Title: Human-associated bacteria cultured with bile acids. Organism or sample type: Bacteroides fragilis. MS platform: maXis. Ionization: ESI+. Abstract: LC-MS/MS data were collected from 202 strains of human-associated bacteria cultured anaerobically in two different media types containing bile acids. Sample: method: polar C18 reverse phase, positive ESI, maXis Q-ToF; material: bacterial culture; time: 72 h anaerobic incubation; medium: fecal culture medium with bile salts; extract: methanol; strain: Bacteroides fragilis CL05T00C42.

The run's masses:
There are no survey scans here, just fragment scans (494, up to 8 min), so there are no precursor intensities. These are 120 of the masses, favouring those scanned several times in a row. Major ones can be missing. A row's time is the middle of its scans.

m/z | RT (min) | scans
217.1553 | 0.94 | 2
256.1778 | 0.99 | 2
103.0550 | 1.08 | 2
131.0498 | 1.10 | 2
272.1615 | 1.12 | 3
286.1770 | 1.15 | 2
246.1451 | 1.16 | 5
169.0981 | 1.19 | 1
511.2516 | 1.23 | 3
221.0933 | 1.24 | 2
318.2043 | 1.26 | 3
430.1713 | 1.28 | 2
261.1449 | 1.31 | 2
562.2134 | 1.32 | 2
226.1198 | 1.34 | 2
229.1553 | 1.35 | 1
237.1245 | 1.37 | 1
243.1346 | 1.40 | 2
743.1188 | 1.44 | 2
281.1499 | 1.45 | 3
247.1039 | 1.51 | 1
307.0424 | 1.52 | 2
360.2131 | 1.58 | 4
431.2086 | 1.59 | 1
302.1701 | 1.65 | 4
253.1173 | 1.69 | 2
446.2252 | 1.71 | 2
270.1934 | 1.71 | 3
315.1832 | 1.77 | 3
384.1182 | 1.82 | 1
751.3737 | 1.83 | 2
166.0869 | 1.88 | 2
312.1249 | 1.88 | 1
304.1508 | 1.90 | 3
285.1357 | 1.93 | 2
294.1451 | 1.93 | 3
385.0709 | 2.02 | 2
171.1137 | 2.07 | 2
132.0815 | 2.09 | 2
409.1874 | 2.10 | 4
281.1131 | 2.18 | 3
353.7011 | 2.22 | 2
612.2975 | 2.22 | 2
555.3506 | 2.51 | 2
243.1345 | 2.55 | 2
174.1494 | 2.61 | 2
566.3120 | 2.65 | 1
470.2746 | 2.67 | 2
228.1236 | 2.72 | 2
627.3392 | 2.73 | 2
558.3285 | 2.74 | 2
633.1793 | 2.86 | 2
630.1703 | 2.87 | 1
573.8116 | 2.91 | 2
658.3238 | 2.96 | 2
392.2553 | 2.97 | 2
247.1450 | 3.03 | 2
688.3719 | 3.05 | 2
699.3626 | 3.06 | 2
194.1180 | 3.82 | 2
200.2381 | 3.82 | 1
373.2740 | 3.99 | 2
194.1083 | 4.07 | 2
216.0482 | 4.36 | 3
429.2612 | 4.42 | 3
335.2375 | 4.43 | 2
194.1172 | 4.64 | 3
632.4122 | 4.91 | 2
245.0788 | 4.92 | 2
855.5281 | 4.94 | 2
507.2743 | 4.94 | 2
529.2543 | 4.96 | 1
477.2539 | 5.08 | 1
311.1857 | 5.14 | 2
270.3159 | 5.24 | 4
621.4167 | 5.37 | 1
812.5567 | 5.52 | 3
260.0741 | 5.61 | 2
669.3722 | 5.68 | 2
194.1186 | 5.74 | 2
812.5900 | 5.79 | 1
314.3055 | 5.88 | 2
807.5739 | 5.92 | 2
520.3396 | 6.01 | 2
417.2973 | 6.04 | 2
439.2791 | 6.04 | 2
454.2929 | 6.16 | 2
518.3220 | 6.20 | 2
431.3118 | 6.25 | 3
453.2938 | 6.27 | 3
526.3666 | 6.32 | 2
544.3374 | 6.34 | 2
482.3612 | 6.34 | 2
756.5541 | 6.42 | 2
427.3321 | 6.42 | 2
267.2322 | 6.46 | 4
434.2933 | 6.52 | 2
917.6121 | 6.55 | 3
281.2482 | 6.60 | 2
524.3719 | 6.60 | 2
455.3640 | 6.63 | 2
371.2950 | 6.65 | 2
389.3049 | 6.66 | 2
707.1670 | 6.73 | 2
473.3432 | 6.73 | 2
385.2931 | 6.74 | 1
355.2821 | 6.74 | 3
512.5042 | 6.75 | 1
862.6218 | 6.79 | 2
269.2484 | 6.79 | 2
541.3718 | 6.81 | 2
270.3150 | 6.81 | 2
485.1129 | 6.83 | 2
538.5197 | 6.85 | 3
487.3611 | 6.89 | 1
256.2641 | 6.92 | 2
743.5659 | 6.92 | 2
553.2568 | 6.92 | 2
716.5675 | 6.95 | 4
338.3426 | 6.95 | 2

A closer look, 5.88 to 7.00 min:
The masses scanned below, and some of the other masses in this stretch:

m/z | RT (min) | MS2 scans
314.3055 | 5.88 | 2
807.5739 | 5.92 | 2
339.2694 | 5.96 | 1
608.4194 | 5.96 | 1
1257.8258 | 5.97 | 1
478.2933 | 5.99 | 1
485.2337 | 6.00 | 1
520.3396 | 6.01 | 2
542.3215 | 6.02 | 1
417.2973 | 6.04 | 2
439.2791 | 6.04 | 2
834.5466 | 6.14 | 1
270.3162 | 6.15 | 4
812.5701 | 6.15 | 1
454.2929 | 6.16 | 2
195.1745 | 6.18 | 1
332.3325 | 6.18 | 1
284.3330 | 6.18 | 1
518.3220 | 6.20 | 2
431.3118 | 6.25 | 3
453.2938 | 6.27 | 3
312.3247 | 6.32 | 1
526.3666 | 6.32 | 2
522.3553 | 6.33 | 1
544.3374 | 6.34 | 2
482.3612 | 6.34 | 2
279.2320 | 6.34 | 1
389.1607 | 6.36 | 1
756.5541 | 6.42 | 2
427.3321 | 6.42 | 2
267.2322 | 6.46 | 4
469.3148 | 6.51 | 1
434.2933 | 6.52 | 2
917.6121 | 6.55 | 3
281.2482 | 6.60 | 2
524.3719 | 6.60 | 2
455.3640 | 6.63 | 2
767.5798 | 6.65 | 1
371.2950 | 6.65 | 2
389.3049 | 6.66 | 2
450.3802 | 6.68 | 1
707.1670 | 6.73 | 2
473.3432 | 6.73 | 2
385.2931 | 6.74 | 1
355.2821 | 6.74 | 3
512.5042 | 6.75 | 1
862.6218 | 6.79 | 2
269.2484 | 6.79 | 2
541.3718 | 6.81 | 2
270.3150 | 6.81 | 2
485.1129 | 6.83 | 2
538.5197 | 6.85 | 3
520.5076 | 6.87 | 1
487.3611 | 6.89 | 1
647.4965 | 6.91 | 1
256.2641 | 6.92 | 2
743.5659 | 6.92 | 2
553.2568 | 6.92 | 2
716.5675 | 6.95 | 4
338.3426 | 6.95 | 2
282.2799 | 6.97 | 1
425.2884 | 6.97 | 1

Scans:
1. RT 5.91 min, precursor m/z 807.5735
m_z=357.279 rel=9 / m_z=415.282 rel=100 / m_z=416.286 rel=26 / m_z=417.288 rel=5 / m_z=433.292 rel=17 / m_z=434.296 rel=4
Ion formula C48H80NaO8+; adduct and structure open. Class: Steroids and steroid derivatives.
Assigned peaks: 415.282 C24H40NaO4+

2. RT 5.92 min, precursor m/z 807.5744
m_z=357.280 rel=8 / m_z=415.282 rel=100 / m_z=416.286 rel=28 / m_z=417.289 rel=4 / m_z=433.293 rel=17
Ion formula C48H80NaO8+; adduct and structure open. Class: Steroids and steroid derivatives.
Assigned peaks: 415.282 C24H40NaO4+

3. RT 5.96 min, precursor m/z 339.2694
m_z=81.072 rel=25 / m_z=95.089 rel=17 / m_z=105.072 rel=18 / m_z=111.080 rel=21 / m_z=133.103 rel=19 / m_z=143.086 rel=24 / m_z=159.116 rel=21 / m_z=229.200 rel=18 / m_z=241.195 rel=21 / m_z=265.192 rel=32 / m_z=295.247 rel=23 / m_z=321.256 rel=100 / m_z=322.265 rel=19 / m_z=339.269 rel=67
Ion formula C24H35O+; adduct and structure open. A better scan would help confirm this.

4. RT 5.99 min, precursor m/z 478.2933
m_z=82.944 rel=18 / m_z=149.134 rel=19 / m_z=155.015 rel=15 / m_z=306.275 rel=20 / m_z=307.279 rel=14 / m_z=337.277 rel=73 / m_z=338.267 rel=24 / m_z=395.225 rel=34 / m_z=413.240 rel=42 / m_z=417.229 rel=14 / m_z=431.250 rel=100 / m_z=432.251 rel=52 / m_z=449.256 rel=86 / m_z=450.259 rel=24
Fragments are those of a lysophosphatidylethanolamine. Mass fits LPE 18:2, C23H44NO7P, as [M+H]+.
Assigned peaks: 149.134 C11H17+; 337.277 C21H37O3+; 395.225 C21H34NO4P+•; 417.229 C20H36NO6P+•; 432.251 C21H39NO6P+

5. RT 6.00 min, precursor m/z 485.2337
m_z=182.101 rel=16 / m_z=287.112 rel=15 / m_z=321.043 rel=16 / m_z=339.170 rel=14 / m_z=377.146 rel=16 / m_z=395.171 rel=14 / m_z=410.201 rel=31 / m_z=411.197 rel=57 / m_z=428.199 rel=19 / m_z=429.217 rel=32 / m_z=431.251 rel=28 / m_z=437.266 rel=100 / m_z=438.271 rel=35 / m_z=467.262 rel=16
Tentative composition C26H35FNaO6+. A better scan would help confirm this. Much of the strong signal is not assigned to this ion.

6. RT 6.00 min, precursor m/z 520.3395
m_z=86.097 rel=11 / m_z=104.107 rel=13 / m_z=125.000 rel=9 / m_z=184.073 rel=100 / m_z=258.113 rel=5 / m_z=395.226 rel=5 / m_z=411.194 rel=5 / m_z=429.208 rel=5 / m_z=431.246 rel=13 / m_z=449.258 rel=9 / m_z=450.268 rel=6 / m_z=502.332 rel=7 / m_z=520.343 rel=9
Lipid: LPC 18:2 (C26H50NO7P, [M+H]+).
Assigned peaks: 86.097 C5H12N+; 104.107 C5H14NO+; 125.000 C2H6O4P+; 184.073 C5H15NO4P+; 431.246 C21H38NO6P+•; 502.332 C26H49NO6P+; 520.343 precursor

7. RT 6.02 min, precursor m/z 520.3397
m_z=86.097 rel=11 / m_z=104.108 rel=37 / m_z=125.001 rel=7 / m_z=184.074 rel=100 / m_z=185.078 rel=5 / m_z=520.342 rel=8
LPC 18:2, C26H50NO7P, [M+H]+; lysophosphatidylcholine by its class-specific fragments.
Assigned peaks: 86.097 C5H12N+; 104.108 C5H14NO+; 125.001 C2H6O4P+; 184.074 C5H15NO4P+; 520.342 precursor

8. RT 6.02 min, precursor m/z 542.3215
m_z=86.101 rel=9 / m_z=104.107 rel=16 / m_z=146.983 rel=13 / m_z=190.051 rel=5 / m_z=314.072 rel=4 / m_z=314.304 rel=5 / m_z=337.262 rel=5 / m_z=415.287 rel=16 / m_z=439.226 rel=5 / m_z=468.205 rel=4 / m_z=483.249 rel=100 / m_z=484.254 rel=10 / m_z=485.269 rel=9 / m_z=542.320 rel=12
Comes out with scan 6, and together they fit one molecule, C26H50NO7P, as [M+H]+ there and [M+Na]+ here. So this ion is probably C26H50NNaO7P+.
Assigned peaks: 104.107 C5H14NO+; 146.983 C2H5NaO4P+; 190.051 C10H8NO3+; 439.226 C21H37NaO6P+; 483.249 C23H41NaO7P+; 542.320 precursor

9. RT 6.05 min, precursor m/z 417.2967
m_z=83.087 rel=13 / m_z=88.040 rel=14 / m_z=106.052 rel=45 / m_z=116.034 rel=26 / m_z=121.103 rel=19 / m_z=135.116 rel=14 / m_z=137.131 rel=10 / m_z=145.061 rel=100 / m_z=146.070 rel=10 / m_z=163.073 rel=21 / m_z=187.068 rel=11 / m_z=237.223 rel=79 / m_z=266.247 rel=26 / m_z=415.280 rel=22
Ion C21H41N2O6+, likely [M+H]+ of C21H40N2O6; structure open.
Assigned peaks: 83.087 C6H11+; 88.040 C3H6NO2+; 106.052 C6H6N2+•; 145.061 C5H9N2O3+; 163.073 C5H11N2O4+; 237.223 C16H29O+
Chance of each structure for C21H40N2O6 [M+H]+: CCCCCCCCCCCCCC(O)CC(=O)NCC(=O)NC(CO)C(=O)O (in silico), p=13%; CC(C)CCCCCCCCCCC(O)CC(=O)NCC(=O)NC(CO)C(=O)O (in silico), p=7%; other, p=80%

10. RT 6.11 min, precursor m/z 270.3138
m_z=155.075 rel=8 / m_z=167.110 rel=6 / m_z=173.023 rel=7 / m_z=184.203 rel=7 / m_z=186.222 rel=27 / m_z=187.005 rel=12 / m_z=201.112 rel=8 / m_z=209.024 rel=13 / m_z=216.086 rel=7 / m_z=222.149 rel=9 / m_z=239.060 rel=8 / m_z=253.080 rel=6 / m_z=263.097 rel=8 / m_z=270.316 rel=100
Ion formula C18H40N+; adduct and structure open. A better scan would help confirm this.

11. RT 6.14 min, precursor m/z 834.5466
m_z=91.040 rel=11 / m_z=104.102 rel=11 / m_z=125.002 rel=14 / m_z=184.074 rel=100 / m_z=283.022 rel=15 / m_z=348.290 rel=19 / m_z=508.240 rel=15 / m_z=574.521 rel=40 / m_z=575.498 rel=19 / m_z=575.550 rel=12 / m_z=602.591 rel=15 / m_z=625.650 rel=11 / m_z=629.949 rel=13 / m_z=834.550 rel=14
Tentative composition C41H82NNaO12P+. Another ion of the same compound would help confirm this.
Assigned peaks: 91.040 C3H7O3+; 834.550 precursor

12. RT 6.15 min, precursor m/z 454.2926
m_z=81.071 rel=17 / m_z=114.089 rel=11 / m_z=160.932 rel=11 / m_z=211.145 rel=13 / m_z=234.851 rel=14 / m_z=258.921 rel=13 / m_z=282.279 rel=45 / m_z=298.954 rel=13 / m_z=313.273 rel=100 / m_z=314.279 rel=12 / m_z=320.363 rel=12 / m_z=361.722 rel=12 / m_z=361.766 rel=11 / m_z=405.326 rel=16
Fragments are those of a lysophosphatidylethanolamine. Mass fits LPE 16:0, C21H44NO7P, as [M+H]+.

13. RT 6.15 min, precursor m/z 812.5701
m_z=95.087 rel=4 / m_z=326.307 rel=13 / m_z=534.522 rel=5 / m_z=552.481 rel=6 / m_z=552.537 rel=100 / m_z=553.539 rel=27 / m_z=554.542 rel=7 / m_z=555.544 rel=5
Ion C41H83NO12P+, likely [M+H]+ of C41H82NO12P; structure open.
Assigned peaks: 95.087 C7H11+; 326.307 C20H40NO2+; 552.481 C30H67NO5P+; 552.537 C35H70NO3+

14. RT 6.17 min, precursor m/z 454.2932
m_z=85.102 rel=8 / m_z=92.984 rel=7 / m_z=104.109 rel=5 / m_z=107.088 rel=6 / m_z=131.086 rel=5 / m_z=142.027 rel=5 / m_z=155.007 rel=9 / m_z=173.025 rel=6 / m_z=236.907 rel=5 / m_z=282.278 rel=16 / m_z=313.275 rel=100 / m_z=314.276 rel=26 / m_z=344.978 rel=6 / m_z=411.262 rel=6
Level 3: LPE 16:0 | C21H44NO7P | [M+H]+. The spectrum gives chain length, not branching or attachment site.
Assigned peaks: 85.102 C6H13+; 131.086 C10H11+; 142.027 C2H9NO4P+; 313.275 C19H37O3+

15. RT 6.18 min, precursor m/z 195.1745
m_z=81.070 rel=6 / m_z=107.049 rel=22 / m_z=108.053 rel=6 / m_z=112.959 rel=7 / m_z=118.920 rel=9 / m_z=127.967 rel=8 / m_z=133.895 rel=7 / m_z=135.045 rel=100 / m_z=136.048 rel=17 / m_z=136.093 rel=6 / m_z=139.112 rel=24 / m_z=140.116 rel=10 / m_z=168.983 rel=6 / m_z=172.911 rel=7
Tentative composition C13H23O+. Much of the strong signal is not assigned to this ion.

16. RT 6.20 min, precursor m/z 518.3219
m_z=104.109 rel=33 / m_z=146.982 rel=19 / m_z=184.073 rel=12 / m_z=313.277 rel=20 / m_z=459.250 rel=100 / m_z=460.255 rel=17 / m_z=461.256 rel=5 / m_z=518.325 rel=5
[M+Na]+ of LPC 16:0, C24H50NO7P.
Assigned peaks: 146.982 C2H5NaO4P+; 313.277 C19H37O3+; 459.250 C21H41NaO7P+; 518.325 precursor

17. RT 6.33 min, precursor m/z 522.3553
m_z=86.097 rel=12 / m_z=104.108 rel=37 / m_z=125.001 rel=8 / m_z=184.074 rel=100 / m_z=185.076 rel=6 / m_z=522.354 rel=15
lysophosphatidylcholine; LPC 18:1; C26H52NO7P; [M+H]+.
Assigned peaks: 86.097 C5H12N+; 104.108 C5H14NO+; 125.001 C2H6O4P+; 184.074 C5H15NO4P+; 522.354 precursor

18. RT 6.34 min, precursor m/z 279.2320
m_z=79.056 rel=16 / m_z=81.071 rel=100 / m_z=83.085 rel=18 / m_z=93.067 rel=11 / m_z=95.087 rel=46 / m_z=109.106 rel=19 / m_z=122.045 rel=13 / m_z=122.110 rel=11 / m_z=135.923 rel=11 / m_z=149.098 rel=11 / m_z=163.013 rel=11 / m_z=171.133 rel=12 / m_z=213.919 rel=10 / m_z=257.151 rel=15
Ion formula C18H31O2+; adduct and structure open.
Assigned peaks: 81.071 C6H9+; 95.087 C7H11+

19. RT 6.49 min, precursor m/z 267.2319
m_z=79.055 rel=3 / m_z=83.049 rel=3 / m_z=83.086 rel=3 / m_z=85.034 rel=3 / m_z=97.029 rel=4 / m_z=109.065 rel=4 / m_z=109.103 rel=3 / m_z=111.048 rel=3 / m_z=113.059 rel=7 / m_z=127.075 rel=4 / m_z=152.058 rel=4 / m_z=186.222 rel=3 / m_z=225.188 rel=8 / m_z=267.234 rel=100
Ion C17H31O2+, likely [M+H]+ of C17H30O2; structure open.

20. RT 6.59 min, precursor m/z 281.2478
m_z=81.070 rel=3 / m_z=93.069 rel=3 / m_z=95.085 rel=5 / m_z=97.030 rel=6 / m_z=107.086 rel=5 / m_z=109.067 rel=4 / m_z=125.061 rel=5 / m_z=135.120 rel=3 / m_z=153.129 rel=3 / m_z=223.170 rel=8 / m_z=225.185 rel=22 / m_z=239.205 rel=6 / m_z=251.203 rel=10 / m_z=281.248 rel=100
Ion C18H33O2+, likely [M+H]+ of C18H32O2; structure open.

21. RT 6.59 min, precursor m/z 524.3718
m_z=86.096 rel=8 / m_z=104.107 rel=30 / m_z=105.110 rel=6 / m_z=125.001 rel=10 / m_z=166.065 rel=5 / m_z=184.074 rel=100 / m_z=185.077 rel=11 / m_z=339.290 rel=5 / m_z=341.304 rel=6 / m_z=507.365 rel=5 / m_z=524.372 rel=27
Level 3: LPC 18:0 | C26H54NO7P | [M+H]+.
Assigned peaks: 86.096 C5H12N+; 104.107 C5H14NO+; 125.001 C2H6O4P+; 166.065 C5H13NO3P+; 184.074 C5H15NO4P+; 339.290 C21H39O3+; 524.372 precursor

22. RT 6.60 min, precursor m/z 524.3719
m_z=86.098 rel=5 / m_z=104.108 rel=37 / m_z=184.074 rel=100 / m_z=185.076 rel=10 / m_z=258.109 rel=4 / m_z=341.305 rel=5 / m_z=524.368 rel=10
Lipid: LPC 18:0 (C26H54NO7P, [M+H]+).
Assigned peaks: 86.098 C5H12N+; 104.108 C5H14NO+; 184.074 C5H15NO4P+; 341.305 C21H41O3+; 524.368 precursor

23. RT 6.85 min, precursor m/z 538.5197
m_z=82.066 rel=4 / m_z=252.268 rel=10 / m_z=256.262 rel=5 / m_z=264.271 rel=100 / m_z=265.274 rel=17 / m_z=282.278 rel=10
Cer 18:1;O2/16:0, C34H67NO3, [M+H]+; ceramide by its class-specific fragments. Double-bond positions are not determined.
Assigned peaks: 82.066 C5H8N+; 252.268 C17H34N+; 264.271 C18H34N+

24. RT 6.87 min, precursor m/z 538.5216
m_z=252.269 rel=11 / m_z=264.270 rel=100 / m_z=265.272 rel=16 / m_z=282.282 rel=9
ceramide; Cer 18:1;O2/16:0; C34H67NO3; [M+H]+.
Assigned peaks: 252.269 C17H34N+; 264.270 C18H34N+; 282.282 C18H36NO+

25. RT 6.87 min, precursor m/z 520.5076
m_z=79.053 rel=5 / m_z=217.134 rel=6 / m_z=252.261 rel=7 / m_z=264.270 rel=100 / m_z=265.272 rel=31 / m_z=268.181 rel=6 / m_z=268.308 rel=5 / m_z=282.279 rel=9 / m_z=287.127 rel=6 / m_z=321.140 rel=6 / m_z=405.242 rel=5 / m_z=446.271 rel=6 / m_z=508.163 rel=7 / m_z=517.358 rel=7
Comes out with scan 23, and the two masses fit one molecule, C34H67NO3, as [M+H]+ there and [M+H-H2O]+ here. Fragments are those of a ceramide. Mass fits Cer 18:1;O2/16:0, C34H67NO3, as [M+H-H2O]+.
Assigned peaks: 264.270 C18H34N+; 282.279 C18H36NO+

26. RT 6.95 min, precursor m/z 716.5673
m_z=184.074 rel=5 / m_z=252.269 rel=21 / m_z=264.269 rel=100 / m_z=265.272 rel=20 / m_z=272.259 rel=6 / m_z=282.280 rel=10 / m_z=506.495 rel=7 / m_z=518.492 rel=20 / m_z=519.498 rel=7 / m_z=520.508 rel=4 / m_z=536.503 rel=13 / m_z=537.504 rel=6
Ion C40H78NO9+, likely [M+H]+ of C40H77NO9; structure open. Class: Sphingolipids.
Assigned peaks: 252.269 C17H34N+; 264.269 C18H34N+; 272.259 C16H34NO2+; 282.280 C18H36NO+; 506.495 C33H64NO2+; 519.498 C38H63+; 536.503 C34H66NO3+; 537.504 C38H65O+

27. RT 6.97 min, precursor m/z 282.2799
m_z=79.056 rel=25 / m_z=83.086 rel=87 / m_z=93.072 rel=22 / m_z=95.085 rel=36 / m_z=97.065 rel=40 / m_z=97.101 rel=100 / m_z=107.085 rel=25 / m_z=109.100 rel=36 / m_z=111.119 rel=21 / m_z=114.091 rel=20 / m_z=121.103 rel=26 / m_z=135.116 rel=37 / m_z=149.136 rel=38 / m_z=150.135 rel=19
Ion formula C18H36NO+; adduct and structure open. May be an in-source fragment.
Assigned peaks: 79.056 C6H7+; 83.086 C6H11+; 97.065 C6H9O+; 97.101 C7H13+; 107.085 C8H11+; 114.091 C6H12NO+; 121.103 C9H13+

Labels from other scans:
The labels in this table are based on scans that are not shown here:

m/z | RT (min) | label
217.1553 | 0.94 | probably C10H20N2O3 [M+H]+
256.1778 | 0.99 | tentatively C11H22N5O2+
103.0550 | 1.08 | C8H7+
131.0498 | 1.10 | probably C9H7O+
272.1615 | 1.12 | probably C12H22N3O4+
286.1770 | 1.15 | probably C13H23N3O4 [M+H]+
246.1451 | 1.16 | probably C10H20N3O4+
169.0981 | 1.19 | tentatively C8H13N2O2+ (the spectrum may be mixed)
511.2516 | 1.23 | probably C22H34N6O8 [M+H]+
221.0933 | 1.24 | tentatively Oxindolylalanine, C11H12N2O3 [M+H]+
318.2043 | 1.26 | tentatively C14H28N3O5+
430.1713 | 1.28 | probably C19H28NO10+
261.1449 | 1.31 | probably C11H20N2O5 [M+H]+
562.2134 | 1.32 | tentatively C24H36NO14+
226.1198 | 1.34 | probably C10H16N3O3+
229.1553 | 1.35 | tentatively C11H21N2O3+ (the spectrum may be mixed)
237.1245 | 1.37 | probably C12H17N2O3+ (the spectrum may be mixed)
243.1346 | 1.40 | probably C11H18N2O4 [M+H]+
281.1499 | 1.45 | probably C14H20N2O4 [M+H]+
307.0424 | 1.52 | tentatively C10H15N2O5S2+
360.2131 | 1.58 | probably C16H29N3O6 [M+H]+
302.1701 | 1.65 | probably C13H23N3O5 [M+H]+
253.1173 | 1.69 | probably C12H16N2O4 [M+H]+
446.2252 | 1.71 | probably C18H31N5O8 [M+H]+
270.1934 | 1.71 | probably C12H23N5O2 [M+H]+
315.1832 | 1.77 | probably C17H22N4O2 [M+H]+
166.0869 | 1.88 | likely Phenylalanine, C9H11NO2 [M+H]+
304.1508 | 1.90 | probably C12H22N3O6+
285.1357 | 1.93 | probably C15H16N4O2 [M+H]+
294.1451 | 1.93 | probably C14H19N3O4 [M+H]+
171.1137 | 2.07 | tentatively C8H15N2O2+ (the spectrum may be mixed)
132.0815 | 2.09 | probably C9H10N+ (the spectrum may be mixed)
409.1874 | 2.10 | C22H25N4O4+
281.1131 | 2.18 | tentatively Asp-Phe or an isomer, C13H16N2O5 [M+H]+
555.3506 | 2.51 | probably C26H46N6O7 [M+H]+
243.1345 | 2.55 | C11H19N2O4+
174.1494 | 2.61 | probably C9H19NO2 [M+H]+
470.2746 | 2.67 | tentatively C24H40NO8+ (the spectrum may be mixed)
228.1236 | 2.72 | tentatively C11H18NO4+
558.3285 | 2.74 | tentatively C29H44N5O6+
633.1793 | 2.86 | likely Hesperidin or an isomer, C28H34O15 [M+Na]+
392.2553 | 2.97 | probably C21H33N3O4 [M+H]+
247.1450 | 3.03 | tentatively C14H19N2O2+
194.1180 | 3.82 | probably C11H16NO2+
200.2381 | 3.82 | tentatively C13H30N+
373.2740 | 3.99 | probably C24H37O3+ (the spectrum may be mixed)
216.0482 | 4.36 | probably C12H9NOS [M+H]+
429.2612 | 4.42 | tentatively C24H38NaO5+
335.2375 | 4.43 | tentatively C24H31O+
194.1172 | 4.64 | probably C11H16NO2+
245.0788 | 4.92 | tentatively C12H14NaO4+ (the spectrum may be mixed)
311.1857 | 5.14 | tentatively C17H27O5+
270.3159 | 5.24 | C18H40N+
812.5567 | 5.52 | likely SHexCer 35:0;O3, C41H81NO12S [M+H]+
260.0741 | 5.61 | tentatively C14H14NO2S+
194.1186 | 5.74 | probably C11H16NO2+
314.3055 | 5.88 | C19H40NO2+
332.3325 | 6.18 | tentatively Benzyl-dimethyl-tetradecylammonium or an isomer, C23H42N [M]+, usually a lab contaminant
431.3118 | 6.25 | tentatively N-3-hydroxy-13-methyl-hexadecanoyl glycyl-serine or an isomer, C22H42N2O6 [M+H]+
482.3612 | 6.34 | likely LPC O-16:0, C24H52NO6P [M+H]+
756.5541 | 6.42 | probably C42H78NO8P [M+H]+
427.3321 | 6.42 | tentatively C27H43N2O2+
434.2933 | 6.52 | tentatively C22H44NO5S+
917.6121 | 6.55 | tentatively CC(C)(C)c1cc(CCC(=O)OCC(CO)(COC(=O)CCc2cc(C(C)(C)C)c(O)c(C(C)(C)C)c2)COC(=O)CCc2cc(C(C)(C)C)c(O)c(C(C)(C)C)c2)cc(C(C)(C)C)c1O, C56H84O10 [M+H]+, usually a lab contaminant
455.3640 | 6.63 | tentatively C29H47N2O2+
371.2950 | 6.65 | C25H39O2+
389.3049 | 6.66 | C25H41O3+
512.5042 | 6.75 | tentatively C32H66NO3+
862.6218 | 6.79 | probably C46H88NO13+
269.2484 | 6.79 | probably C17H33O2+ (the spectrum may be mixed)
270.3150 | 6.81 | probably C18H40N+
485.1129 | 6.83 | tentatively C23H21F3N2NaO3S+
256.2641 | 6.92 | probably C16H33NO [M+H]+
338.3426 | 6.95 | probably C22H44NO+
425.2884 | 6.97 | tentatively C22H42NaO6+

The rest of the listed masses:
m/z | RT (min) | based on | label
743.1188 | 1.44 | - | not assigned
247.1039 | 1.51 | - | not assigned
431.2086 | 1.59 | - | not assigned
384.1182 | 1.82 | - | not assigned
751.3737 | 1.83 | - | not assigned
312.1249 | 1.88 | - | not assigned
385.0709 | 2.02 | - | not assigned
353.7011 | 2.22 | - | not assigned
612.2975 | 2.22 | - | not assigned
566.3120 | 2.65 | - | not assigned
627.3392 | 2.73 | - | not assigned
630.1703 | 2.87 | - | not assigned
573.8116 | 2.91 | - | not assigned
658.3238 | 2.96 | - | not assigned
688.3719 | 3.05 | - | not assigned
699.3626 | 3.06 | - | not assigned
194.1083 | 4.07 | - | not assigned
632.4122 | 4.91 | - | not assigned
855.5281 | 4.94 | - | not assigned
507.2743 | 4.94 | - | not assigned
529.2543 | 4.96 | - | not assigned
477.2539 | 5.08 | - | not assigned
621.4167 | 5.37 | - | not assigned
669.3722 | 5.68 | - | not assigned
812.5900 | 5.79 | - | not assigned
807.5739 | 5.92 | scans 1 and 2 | C48H80NaO8+
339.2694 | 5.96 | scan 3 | probably C24H35O+
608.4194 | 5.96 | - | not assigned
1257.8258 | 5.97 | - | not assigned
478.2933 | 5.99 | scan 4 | LPE 18:2, C23H44NO7P [M+H]+
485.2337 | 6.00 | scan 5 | tentatively C26H35FNaO6+ (the spectrum may be mixed)
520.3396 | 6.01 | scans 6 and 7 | LPC 18:2, C26H50NO7P [M+H]+
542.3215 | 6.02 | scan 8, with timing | probably [M+Na]+ of the molecule that gives 520.3396 (LPC 18:2)
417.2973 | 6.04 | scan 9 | probably C21H40N2O6 [M+H]+
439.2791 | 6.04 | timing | probably [M+Na]+ of the molecule that gives 417.2973 (C21H40N2O6)
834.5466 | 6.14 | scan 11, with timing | probably [M+Na]+ of the molecule that gives 812.5701 (C41H82NO12P)
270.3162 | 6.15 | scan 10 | probably C18H40N+
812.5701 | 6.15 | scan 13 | probably C41H82NO12P [M+H]+
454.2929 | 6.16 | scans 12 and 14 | LPE 16:0, C21H44NO7P [M+H]+
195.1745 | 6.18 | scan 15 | tentatively C13H23O+ (the spectrum may be mixed)
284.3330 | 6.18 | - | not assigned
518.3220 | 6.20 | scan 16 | LPC 16:0, C24H50NO7P [M+Na]+
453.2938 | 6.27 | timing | probably [M+Na]+ of the molecule that gives 431.3118 (C22H42N2O6)
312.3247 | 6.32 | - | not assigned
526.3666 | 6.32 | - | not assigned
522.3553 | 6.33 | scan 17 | LPC 18:1, C26H52NO7P [M+H]+
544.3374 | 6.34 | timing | probably [M+Na]+ of the molecule that gives 522.3553 (LPC 18:1)
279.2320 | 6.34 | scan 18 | C18H31O2+
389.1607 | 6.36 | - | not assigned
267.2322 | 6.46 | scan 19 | probably C17H30O2 [M+H]+
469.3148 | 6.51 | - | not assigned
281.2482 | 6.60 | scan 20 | probably C18H32O2 [M+H]+
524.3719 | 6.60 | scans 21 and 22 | LPC 18:0, C26H54NO7P [M+H]+
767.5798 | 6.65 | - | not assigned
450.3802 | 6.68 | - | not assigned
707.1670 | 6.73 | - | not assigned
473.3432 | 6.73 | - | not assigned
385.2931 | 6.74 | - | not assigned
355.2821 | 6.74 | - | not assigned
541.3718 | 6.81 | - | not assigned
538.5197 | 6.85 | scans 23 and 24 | Cer 18:1;O2/16:0, C34H67NO3 [M+H]+
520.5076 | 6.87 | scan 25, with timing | probably [M+H-H2O]+ of the molecule that gives 538.5197 (Cer 18:1;O2/16:0)
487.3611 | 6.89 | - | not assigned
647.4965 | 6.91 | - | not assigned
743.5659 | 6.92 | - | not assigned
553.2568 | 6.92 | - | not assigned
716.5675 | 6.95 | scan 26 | probably C40H77NO9 [M+H]+
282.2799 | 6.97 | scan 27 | C18H36NO+

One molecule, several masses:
- At 6.01 min, 2 masses probably come from one molecule, LPC 18:2 (C26H50NO7P): 520.3396 [M+H]+ and 542.3215 [M+Na]+.
- At 6.04 min, 2 masses probably come from one molecule, C21H40N2O6: 417.2973 [M+H]+ and 439.2791 [M+Na]+.
- At 6.15 min, 2 masses probably come from one molecule, C41H82NO12P: 812.5701 [M+H]+ and 834.5466 [M+Na]+.
- At 6.25 min, 2 masses probably come from one molecule, tentatively N-3-hydroxy-13-methyl-hexadecanoyl glycyl-serine or an isomer (C22H42N2O6): 431.3118 [M+H]+ and 453.2938 [M+Na]+.
- At 6.33 min, 2 masses probably come from one molecule, LPC 18:1 (C26H52NO7P): 522.3553 [M+H]+ and 544.3374 [M+Na]+.
- At 6.85 min, 2 masses probably come from one molecule, Cer 18:1;O2/16:0 (C34H67NO3): 538.5197 [M+H]+ and 520.5076 [M+H-H2O]+.